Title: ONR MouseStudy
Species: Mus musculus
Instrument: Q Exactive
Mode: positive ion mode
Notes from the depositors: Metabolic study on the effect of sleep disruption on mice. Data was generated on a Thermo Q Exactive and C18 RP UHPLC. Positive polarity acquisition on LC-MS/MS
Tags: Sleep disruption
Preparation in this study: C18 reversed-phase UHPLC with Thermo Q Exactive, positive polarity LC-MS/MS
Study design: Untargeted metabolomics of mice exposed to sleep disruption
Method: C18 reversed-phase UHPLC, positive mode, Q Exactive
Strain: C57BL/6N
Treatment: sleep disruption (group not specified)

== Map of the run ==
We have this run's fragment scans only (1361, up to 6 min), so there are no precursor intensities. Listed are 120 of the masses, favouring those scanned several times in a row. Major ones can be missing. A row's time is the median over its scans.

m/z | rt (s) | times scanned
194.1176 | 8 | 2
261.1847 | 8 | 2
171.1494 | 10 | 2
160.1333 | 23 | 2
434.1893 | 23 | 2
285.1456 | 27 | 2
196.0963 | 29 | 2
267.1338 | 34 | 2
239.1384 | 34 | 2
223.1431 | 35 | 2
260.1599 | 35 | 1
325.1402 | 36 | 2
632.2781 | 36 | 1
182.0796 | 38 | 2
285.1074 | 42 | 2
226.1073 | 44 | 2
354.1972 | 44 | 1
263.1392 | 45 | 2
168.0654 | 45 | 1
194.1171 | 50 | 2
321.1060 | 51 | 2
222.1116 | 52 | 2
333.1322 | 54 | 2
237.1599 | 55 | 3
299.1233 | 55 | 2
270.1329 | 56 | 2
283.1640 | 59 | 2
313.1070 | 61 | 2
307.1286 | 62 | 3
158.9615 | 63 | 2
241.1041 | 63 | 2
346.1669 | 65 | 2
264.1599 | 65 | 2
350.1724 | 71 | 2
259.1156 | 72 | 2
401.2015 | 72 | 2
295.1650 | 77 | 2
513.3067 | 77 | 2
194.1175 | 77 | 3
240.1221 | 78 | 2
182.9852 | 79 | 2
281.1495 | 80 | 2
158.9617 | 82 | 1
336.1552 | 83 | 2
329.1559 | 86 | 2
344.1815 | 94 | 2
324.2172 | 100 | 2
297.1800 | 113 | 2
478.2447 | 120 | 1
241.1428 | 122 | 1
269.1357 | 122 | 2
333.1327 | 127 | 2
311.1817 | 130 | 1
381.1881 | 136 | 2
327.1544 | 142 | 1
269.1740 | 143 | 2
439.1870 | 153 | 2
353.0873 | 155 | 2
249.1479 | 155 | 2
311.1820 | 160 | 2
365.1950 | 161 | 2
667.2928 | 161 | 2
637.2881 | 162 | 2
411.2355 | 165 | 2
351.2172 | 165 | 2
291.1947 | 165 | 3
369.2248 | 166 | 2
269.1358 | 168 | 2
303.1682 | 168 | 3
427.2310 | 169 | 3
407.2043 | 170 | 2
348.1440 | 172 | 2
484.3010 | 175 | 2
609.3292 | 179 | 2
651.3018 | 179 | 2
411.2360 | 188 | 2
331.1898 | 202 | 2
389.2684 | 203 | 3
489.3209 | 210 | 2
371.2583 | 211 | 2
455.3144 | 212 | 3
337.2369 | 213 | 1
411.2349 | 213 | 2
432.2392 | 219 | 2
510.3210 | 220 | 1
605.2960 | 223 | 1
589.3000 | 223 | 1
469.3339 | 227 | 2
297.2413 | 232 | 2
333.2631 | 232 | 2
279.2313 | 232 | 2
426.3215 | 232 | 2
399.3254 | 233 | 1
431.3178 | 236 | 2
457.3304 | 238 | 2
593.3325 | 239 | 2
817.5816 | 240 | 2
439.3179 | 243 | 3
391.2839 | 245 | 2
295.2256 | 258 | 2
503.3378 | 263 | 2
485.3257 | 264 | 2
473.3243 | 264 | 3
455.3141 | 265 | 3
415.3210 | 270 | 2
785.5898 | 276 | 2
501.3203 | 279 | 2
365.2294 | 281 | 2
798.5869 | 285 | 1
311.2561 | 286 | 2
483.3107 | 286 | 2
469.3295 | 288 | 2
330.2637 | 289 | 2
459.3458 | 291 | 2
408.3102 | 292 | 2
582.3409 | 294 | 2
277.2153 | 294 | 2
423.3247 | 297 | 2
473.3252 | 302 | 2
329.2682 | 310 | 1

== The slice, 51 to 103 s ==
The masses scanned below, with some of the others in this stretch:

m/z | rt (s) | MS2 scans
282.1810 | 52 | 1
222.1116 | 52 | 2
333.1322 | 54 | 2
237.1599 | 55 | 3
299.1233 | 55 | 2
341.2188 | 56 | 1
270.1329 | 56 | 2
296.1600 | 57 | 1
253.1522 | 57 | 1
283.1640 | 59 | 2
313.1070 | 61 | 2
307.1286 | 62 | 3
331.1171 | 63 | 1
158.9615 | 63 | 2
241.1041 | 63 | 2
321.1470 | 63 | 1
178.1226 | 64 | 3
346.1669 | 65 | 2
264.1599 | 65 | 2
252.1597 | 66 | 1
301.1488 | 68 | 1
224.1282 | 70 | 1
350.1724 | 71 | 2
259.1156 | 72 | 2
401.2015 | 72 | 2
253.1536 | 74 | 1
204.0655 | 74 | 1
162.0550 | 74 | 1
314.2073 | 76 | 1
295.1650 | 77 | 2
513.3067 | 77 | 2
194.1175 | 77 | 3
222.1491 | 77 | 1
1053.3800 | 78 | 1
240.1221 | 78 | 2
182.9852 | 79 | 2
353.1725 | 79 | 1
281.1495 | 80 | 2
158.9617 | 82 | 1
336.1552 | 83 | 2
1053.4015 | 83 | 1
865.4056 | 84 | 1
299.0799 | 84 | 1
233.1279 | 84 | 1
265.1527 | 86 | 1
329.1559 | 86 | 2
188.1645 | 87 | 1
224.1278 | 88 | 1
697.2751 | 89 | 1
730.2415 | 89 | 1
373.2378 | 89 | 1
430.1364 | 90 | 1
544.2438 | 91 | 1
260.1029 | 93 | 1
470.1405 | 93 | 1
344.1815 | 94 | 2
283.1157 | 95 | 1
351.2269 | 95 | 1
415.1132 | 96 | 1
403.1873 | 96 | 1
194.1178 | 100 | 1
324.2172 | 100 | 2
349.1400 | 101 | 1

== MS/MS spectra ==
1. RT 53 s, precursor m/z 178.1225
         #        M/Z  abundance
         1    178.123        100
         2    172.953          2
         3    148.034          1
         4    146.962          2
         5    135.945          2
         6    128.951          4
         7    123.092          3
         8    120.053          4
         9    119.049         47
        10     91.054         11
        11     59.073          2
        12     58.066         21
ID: The ion is C11H16NO+.
Fragment ions: 58.066: C3H8N+ (C8H8O lost) | 91.054: C7H7+ (C4H9NO lost) | 119.049: C8H7O+ (C3H9N lost) | 178.123: C11H16NO+ (precursor)
Chance of each structure for C11H16NO [M]+: (3-formylphenyl)methyl-trimethylazanium, C[N+](C)(C)Cc1cccc(C=O)c1 34% | (2-formylphenyl)methyl-trimethylazanium, C[N+](C)(C)Cc1ccccc1C=O 27% | trimethyl(phenacyl)azanium, C[N+](C)(C)CC(=O)c1ccccc1 16% | (4-formylphenyl)methyl-trimethylazanium, C[N+](C)(C)Cc1ccc(C=O)cc1 4% | other 19%

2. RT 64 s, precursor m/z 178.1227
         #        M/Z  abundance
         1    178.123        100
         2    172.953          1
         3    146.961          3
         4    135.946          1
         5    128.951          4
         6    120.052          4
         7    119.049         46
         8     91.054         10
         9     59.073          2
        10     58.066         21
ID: The ion is C11H16NO+. Likely class: Benzene and substituted derivatives.
Fragment ions: 58.066: C3H8N+ (C8H8O lost) | 91.054: C7H7+ (C4H9NO lost) | 119.049: C8H7O+ (C3H9N lost) | 178.123: C11H16NO+ (precursor)
Chance of each structure for C11H16NO [M]+: (3-formylphenyl)methyl-trimethylazanium, C[N+](C)(C)Cc1cccc(C=O)c1 34% | (2-formylphenyl)methyl-trimethylazanium, C[N+](C)(C)Cc1ccccc1C=O 27% | trimethyl(phenacyl)azanium, C[N+](C)(C)CC(=O)c1ccccc1 16% | (4-formylphenyl)methyl-trimethylazanium, C[N+](C)(C)Cc1ccc(C=O)cc1 4% | other 19%

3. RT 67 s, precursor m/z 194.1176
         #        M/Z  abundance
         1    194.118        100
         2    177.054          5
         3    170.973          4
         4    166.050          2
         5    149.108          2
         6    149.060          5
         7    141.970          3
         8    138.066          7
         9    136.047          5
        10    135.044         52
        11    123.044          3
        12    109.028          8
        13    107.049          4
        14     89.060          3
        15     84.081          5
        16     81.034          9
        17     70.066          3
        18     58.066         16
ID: The ion is C11H16NO2+.
Fragment ions: 58.066: C3H8N+ (C8H8O2 lost) | 70.066: C4H8N+ (C7H8O2 lost) | 81.034: C5H5O+ (C6H11NO lost) | 84.081: C5H10N+ (C6H6O2 lost) | 107.049: C7H7O+ (C4H9NO lost) | 109.028: C6H5O2+ (C5H11N lost) | 123.044: C7H7O2+ (C4H9N lost) | 135.044: C8H7O2+ (C3H9N lost) | 149.060: C9H9O2+ (C2H7N lost) | 194.118: C11H16NO2+ (precursor)

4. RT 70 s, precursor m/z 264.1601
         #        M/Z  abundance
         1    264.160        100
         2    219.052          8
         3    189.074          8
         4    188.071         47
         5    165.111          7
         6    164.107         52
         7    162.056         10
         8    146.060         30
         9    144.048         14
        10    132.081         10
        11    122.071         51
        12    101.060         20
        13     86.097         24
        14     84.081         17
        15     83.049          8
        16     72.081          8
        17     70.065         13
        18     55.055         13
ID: The ion is C15H22NO3+.
Fragment ions: 55.055: C4H7+ | 70.065: C4H8N+ (C11H14O3 lost) | 72.081: C4H10N+ (C11H12O3 lost) | 83.049: C5H7O+ (C10H15NO2 lost) | 84.081: C5H10N+ (C10H12O3 lost) | 86.097: C5H12N+ (C10H10O3 lost) | 101.060: C5H9O2+ (C10H13NO lost) | 132.081: C9H10N+ (C6H12O3 lost) | 146.060: C9H8NO+ (C6H14O2 lost) | 162.056: C9H8NO2+ (C6H14O lost) | 164.107: C10H14NO+ (C5H8O2 lost) | 264.160: C15H22NO3+ (precursor)

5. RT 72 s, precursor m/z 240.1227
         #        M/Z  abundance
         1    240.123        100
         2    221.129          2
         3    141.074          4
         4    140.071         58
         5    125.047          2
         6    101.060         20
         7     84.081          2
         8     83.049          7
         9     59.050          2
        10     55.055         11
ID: The ion is C12H18NO4+.
Fragment ions: 55.055: C4H7+ (C8H11NO4 lost) | 83.049: C5H7O+ (C7H11NO3 lost) | 101.060: C5H9O2+ (C7H9NO2 lost) | 140.071: C7H10NO2+ (C5H8O2 lost) | 240.123: C12H18NO4+ (precursor)
Chance of each structure for C12H17NO4 [M+H]+: CCc1c(O)c(=O)ccn1CCCCC(=O)O (in silico) 17% | other 83%

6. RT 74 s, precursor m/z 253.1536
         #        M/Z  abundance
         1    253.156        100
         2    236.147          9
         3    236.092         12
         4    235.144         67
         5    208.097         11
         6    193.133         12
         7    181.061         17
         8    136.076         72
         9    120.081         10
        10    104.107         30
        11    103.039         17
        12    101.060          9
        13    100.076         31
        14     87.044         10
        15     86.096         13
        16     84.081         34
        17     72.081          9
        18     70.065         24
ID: Level 4: C13H20N2O3 | [M+H]+.
Fragment ions: 70.065: C4H8N+ (C9H13NO3 lost) | 72.081: C4H10N+ (C9H11NO3 lost) | 84.081: C5H10N+ (C8H11NO3 lost) | 86.096: C5H12N+ (C8H9NO3 lost) | 87.044: C4H7O2+ (C9H14N2O lost) | 100.076: C5H10NO+ (C8H11NO2 lost) | 101.060: C5H9O2+ (C8H12N2O lost) | 103.039: C4H7O3+ (C9H14N2 lost) | 104.107: C5H14NO+ (C8H7NO2 lost) | 120.081: C8H10N+ (C5H11NO3 lost) | 136.076: C8H10NO+ (C5H11NO2 lost) | 181.061: C8H9N2O3+ (C5H12 lost) | 193.133: C11H17N2O+ (C2H4O2 lost) | 208.097: C11H14NO3+ (C2H7N lost) | 235.144: C13H19N2O2+ (H2O lost) | 253.156: C13H21N2O3+ (precursor)

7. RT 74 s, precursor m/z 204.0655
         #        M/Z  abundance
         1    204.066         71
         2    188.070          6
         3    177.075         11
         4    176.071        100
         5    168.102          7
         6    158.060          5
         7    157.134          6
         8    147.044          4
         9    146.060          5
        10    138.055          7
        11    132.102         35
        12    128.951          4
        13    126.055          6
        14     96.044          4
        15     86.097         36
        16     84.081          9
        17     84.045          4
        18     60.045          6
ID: Ion C11H10NO3+, likely [M+H]+ of C11H9NO3; structure open.
Fragment ions: 138.055: C7H8NO2+ (C4H2O lost) | 146.060: C9H8NO+ (C2H2O2 lost) | 158.060: C10H8NO+ (CH2O2 lost) | 176.071: C10H10NO2+ (CO lost) | 204.066: C11H10NO3+ (precursor)

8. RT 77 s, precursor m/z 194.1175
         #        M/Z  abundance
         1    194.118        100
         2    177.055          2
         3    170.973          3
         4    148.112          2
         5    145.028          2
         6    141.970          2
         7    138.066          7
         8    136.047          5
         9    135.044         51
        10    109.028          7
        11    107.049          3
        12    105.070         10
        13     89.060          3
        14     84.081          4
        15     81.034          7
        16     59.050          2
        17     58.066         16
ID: The ion is C11H16NO2+.
Fragment ions: 58.066: C3H8N+ (C8H8O2 lost) | 81.034: C5H5O+ (C6H11NO lost) | 84.081: C5H10N+ (C6H6O2 lost) | 105.070: C8H9+ (C3H7NO2 lost) | 107.049: C7H7O+ (C4H9NO lost) | 109.028: C6H5O2+ (C5H11N lost) | 135.044: C8H7O2+ (C3H9N lost) | 194.118: C11H16NO2+ (precursor)

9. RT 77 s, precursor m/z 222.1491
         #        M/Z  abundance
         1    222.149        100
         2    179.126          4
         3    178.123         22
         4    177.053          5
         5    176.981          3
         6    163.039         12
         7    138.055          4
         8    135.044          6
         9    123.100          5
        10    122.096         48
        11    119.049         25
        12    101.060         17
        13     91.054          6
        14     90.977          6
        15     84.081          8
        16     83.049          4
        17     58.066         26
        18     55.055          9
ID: The ion is C13H20NO2+.
Fragment ions: 55.055: C4H7+ (C9H13NO2 lost) | 58.066: C3H8N+ (C10H12O2 lost) | 83.049: C5H7O+ (C8H13NO lost) | 84.081: C5H10N+ (C8H10O2 lost) | 91.054: C7H7+ (C6H13NO2 lost) | 101.060: C5H9O2+ (C8H11N lost) | 119.049: C8H7O+ (C5H13NO lost) | 122.096: C8H12N+ (C5H8O2 lost) | 135.044: C8H7O2+ (C5H13N lost) | 138.055: C7H8NO2+ (C6H12 lost) | 178.123: C11H16NO+ (C2H4O lost) | 222.149: C13H20NO2+ (precursor)

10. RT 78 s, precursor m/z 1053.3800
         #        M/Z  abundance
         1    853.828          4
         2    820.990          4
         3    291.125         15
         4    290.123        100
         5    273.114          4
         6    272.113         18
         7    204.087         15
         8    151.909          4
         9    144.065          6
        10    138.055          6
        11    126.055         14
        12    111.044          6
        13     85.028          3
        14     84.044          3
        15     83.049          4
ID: Low-mass fragments fit 144.065 C6H10NO3+, 138.055 C7H8NO2+. No formula scored well. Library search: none.

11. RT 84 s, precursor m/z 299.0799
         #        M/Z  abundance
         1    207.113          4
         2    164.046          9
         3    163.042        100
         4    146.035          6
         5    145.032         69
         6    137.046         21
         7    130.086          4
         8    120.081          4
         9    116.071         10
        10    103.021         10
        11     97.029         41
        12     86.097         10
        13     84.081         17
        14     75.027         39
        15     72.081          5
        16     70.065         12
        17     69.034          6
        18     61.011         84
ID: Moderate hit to 5'-Methylthioinosine, CSCC1OC(n2cnc3c(=O)nc[nH]c32)C(O)C1O; C11H14N4O4S as [M+H]+. The formula is firmer than the structure. (Nucleosides, nucleotides, and analogues > 5-deoxyribonucleosides).
Fragment ions: 61.011: C2H5S+ | 69.034: C4H5O+ | 75.027: C3H7S+ | 97.029: C5H5O2+ | 103.021: C4H7OS+ (C7H8N4O3 lost) | 137.046: C5H5N4O+ (C6H10O3S lost) | 145.032: C6H9O2S+ (C5H6N4O2 lost) | 163.042: C6H11O3S+ (C5H4N4O lost)

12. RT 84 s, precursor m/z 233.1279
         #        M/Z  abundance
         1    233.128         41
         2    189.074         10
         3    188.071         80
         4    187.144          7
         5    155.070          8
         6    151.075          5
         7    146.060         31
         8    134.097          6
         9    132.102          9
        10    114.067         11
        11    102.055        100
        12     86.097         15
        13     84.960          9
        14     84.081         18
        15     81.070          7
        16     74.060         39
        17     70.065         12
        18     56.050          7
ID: Ion C13H17N2O2+, likely [M+H]+ of C13H16N2O2; structure open. Likely class: Indoles and derivatives.
Fragment ions: 56.050: C3H6N+ (C10H11NO2 lost) | 70.065: C4H8N+ (C9H9NO2 lost) | 74.060: C3H8NO+ (C10H9NO lost) | 81.070: C6H9+ (C7H8N2O2 lost) | 84.081: C5H10N+ (C8H7NO2 lost) | 86.097: C5H12N+ (C8H5NO2 lost) | 102.055: C4H8NO2+ (C9H9N lost) | 134.097: C9H12N+ (C4H5NO2 lost) | 146.060: C9H8NO+ (C4H9NO lost) | 151.075: C9H11O2+ (C4H6N2 lost) | 188.071: C11H10NO2+ (C2H7N lost) | 233.128: C13H17N2O2+ (precursor)
Chance of each structure for C13H16N2O2 [M+H]+: 2-(dimethylamino)-3-(1H-indol-3-yl)propanoic acid, CN(C)C(Cc1c[nH]c2ccccc12)C(=O)O 28% | other 72%

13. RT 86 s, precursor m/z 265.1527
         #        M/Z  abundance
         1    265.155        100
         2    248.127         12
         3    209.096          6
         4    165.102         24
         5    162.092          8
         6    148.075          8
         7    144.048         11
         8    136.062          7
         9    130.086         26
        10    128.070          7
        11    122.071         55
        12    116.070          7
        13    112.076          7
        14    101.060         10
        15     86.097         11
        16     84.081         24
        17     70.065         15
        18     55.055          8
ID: Ion C14H21N2O3+, likely [M+H]+ of C14H20N2O3; structure open.
Fragment ions: 55.055: C4H7+ | 70.065: C4H8N+ (C10H13NO3 lost) | 84.081: C5H10N+ (C9H11NO3 lost) | 86.097: C5H12N+ (C9H9NO3 lost) | 101.060: C5H9O2+ (C9H12N2O lost) | 112.076: C6H10NO+ (C8H11NO2 lost) | 116.070: C5H10NO2+ (C9H11NO lost) | 128.070: C6H10NO2+ (C8H11NO lost) | 130.086: C6H12NO2+ (C8H9NO lost) | 148.075: C9H10NO+ (C5H11NO2 lost) | 162.092: C10H12NO+ (C4H9NO2 lost) | 165.102: C9H13N2O+ (C5H8O2 lost) | 248.127: C14H18NO3+ (NH3 lost) | 265.155: C14H21N2O3+ (precursor)

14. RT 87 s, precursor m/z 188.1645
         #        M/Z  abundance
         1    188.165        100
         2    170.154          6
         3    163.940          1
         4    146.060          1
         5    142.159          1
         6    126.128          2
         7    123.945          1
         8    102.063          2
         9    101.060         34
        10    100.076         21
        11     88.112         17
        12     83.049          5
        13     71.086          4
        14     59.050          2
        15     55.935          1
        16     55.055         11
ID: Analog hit: 4-aminovaleric acid betaine | CC(CCC(=O)[O-])[N+](C)(C)C | [M+H]+ | delta +28.0313 | +C2H4. Likely C10H21NO2, observed as [M+H]+. The link is tentative.
Fragment ions: 55.055: C4H7+ (C6H15NO2 lost) | 59.050: C3H7O+ (C7H15NO lost) | 71.086: C5H11+ (C5H11NO2 lost) | 83.049: C5H7O+ | 88.112: C5H14N+ (C5H8O2 lost) | 100.076: C5H10NO+ (C5H12O lost) | 101.060: C5H9O2+ (C5H13N lost) | 188.165: C10H22NO2+ (precursor)

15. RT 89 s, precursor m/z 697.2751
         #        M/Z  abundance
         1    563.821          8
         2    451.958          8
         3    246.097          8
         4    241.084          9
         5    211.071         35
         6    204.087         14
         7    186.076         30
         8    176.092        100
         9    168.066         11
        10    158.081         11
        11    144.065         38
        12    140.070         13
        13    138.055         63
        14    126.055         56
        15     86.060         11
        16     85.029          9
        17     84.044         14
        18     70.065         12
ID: Tentative composition C27H45N4O17+.
Fragment ions: 70.065: C4H8N+ | 84.044: C4H6NO+ | 85.029: C4H5O2+ | 86.060: C4H8NO+ | 126.055: C6H8NO2+ | 138.055: C7H8NO2+ | 140.070: C7H10NO2+ | 144.065: C6H10NO3+ | 158.081: C7H12NO3+ | 168.066: C8H10NO3+ | 176.092: C7H14NO4+ | 186.076: C8H12NO4+ | 204.087: C8H14NO5+ | 211.071: C9H11N2O4+ | 246.097: C10H16NO6+
Chance of each structure for C27H44N4O17 [M+H]+: (NAG)(NAM)-Ae, CC(=O)NC1C(OC2C(CO)OC(O)C(NC(C)=O)C2OC(C)C(=O)NC(C)C(=O)NC(CCC(=O)O)C(=O)O)OC(CO)C(O)C1O 22% | other 78%

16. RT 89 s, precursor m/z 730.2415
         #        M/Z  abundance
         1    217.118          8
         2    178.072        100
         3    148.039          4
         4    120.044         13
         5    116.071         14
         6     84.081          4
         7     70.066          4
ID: Tentative composition C30H36N9O13+. Likely class: Carboxylic acids and derivatives.
Fragment ions: 116.071: C5H10NO2+ | 120.044: C7H6NO+ | 148.039: C8H6NO2+ | 178.072: C7H8N5O+

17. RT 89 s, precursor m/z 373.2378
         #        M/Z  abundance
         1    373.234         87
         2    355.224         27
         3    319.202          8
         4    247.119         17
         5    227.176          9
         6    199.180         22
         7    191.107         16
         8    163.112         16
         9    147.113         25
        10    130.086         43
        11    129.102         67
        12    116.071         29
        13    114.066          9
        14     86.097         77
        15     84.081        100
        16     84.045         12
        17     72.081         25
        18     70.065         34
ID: Low-mass fragments fit 116.071 C5H10NO2+, 86.097 C5H12N+, 84.081 C5H10N+, 84.045 C4H6NO+, 72.081 C4H10N+, 70.065 C4H8N+. Commonly read as 86.097 (leucine or isoleucine immonium), 84.081 (lysine or pipecolate immonium), 70.065 (proline immonium), though other structures fit. No formula scored well. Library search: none.

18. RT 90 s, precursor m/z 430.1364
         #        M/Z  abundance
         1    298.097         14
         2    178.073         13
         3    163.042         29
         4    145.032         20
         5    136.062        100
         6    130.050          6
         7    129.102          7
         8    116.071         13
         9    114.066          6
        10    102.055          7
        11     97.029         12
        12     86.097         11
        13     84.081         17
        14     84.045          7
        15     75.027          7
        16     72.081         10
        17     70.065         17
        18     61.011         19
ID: Ion C16H24N5O7S+, likely [M+H]+ of C16H23N5O7S; structure open. Likely class: 5'-deoxyribonucleosides.
Fragment ions: 61.011: C2H5S+ | 70.065: C4H8N+ | 72.081: C4H10N+ | 75.027: C3H7S+ | 84.045: C4H6NO+ | 84.081: C5H10N+ | 86.097: C5H12N+ | 97.029: C5H5O2+ | 102.055: C4H8NO2+ | 114.066: C4H8N3O+ | 116.071: C5H10NO2+ | 129.102: C6H13N2O+ | 130.050: C5H8NO3+ | 136.062: C5H6N5+ | 145.032: C6H9O2S+ | 163.042: C6H11O3S+ | 178.073: C7H8N5O+ | 298.097: C11H16N5O3S+ (C5H8O4 lost)
Chance of each structure for C16H23N5O7S [M+H]+: CSCC1OC(n2cnc3c(NC4OC(CO)C(O)C4O)ncnc32)C(O)C1O (in silico) 20% | other 80%

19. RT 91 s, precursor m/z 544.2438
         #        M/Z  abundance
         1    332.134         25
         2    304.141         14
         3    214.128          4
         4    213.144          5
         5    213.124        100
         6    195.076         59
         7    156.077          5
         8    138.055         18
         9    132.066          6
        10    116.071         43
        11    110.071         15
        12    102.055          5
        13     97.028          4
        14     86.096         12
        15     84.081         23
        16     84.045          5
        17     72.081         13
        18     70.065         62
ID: Low-mass fragments fit 132.066 C5H10NO3+, 116.071 C5H10NO2+, 86.096 C5H12N+, 84.081 C5H10N+, 84.045 C4H6NO+, 72.081 C4H10N+, 70.065 C4H8N+. Commonly read as 84.081 (lysine or pipecolate immonium), 70.065 (proline immonium), though other structures fit. No formula scored well. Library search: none.

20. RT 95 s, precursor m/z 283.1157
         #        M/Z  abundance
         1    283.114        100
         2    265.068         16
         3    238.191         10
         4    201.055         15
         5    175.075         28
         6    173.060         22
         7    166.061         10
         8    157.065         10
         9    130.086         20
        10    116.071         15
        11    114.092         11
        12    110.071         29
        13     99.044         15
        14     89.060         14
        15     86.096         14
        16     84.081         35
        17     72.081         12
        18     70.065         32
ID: Low-mass fragments fit 116.071 C5H10NO2+, 89.060 C4H9O2+, 86.096 C5H12N+, 84.081 C5H10N+, 72.081 C4H10N+, 70.065 C4H8N+. Commonly read as 89.060 (polyethylene glycol unit), 86.096 (leucine or isoleucine immonium), 84.081 (lysine or pipecolate immonium), though other structures fit. No formula scored well. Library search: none.

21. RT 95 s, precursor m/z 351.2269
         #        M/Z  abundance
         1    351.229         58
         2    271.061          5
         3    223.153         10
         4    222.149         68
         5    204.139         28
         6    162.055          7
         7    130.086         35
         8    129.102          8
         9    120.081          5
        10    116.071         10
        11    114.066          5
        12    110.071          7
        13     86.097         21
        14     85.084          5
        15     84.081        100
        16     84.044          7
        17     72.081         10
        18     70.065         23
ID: Tentative composition C19H31N2O4+. This scan alone may not settle the call.
Fragment ions: 70.065: C4H8N+ | 72.081: C4H10N+ | 84.044: C4H6NO+ | 84.081: C5H10N+ | 86.097: C5H12N+ | 116.071: C5H10NO2+ | 120.081: C8H10N+ | 129.102: C6H13N2O+ | 130.086: C6H12NO2+ | 162.055: C9H8NO2+ (C10H23NO2 lost) | 204.139: C13H18NO+ (C6H13NO3 lost) | 222.149: C13H20NO2+ (C6H11NO2 lost) | 351.229: C19H31N2O4+ (precursor)

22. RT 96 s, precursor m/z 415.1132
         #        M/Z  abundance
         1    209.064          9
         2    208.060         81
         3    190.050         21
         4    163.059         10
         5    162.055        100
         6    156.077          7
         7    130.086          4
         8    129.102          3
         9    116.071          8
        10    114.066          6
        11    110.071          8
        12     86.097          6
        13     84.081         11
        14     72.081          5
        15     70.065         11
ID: Tentative composition C20H19N2O8+.
Fragment ions: 70.065: C4H8N+ | 72.081: C4H10N+ | 84.081: C5H10N+ | 116.071: C5H10NO2+ | 162.055: C9H8NO2+ | 190.050: C10H8NO3+ | 208.060: C10H10NO4+

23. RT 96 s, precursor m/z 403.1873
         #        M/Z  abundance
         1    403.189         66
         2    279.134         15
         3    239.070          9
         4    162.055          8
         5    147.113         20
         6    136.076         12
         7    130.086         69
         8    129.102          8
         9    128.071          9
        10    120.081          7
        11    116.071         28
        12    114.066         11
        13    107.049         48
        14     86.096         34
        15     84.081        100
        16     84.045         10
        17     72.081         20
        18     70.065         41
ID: Low-mass fragments fit 147.113 C6H15N2O2+, 120.081 C8H10N+, 116.071 C5H10NO2+, 86.096 C5H12N+, 84.081 C5H10N+, 84.045 C4H6NO+, 72.081 C4H10N+, 70.065 C4H8N+. Commonly read as 86.096 (leucine or isoleucine immonium), 84.081 (lysine or pipecolate immonium), 70.065 (proline immonium), though other structures fit. Tentative formulas, best first: C22H23N6O2+, score 0.34; C21H27N2O6+, score 0.33. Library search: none.

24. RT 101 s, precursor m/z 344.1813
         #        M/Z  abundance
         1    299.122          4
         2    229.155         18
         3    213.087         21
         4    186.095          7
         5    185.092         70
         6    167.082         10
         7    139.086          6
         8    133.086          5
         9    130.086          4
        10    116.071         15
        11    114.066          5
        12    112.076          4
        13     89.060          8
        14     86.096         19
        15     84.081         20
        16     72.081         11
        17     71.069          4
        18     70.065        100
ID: [M+H]+ of C15H25N3O6; a weak lead is Asp-Pro-Ile, CCC(C)C(NC(=O)C1CCCN1C(=O)C(N)CC(=O)O)C(=O)O or something close to it.
Fragment ions: 70.065: C4H8N+ | 72.081: C4H10N+ | 84.081: C5H10N+ | 86.096: C5H12N+ | 89.060: C4H9O2+ | 112.076: C6H10NO+ | 114.066: C4H8N3O+ | 116.071: C5H10NO2+ | 130.086: C6H12NO2+ | 139.086: C7H11N2O+ | 167.082: C8H11N2O2+ (C7H15NO4 lost) | 185.092: C8H13N2O3+ (C7H13NO3 lost) | 213.087: C9H13N2O4+ (C6H13NO2 lost) | 229.155: C11H21N2O3+ (C4H5NO3 lost)
Chance of each structure for C15H25N3O6 [M+H]+: Asp-Pro-Ile, CCC(C)C(NC(=O)C1CCCN1C(=O)C(N)CC(=O)O)C(=O)O 23% | Asp-Pro-Leu, CC(C)CC(NC(=O)C1CCCN1C(=O)C(N)CC(=O)O)C(=O)O 16% | other 61%

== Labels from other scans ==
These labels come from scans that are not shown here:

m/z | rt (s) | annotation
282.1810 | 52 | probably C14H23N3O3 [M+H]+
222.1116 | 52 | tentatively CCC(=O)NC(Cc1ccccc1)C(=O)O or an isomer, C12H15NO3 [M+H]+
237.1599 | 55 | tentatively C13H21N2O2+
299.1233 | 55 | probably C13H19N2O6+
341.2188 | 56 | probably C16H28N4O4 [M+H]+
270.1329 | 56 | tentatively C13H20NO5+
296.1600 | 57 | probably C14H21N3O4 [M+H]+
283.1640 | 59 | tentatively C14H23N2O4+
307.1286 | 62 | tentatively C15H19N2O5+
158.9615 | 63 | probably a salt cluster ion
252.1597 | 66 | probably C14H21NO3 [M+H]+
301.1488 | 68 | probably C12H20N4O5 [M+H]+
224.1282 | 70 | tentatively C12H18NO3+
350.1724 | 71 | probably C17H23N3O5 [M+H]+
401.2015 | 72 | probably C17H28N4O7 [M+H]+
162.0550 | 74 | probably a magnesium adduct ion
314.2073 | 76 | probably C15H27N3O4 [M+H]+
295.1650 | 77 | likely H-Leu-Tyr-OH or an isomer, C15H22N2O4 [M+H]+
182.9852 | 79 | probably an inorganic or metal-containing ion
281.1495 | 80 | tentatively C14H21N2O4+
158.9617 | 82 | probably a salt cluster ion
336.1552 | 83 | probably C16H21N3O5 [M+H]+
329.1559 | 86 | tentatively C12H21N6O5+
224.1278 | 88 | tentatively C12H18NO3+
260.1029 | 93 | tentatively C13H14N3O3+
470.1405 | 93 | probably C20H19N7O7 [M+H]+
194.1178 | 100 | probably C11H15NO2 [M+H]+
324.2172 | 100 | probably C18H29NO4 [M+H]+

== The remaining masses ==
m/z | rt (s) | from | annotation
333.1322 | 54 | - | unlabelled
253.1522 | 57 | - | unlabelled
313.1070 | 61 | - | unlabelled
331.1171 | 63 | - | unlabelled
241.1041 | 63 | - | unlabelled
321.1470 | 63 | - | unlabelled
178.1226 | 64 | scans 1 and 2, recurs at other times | C11H16NO+ (perhaps background, or a peak's tail)
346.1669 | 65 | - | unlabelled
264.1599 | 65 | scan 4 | C15H22NO3+
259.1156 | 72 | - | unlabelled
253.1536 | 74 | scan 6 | probably C13H20N2O3 [M+H]+
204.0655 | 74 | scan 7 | probably C11H9NO3 [M+H]+
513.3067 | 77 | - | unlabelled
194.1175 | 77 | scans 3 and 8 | C11H16NO2+
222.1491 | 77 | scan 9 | C13H20NO2+
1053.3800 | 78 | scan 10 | unlabelled
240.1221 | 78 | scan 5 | C12H18NO4+
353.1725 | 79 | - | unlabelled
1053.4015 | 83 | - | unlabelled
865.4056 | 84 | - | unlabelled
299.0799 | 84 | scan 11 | tentatively 5'-Methylthioinosine or an isomer, C11H14N4O4S [M+H]+
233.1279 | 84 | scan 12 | probably C13H16N2O2 [M+H]+
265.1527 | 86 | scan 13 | probably C14H20N2O3 [M+H]+
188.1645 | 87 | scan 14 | probably C10H21NO2 [M+H]+
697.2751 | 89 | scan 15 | tentatively C27H45N4O17+
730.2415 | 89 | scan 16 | tentatively C30H36N9O13+
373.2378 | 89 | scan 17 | unlabelled
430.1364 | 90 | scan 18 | probably C16H23N5O7S [M+H]+
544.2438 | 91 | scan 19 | unlabelled
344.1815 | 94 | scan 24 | tentatively Asp-Pro-Ile or an isomer, C15H25N3O6 [M+H]+
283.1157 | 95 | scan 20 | unlabelled
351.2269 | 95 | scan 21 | tentatively C19H31N2O4+
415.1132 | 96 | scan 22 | tentatively C20H19N2O8+
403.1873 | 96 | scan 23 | unlabelled
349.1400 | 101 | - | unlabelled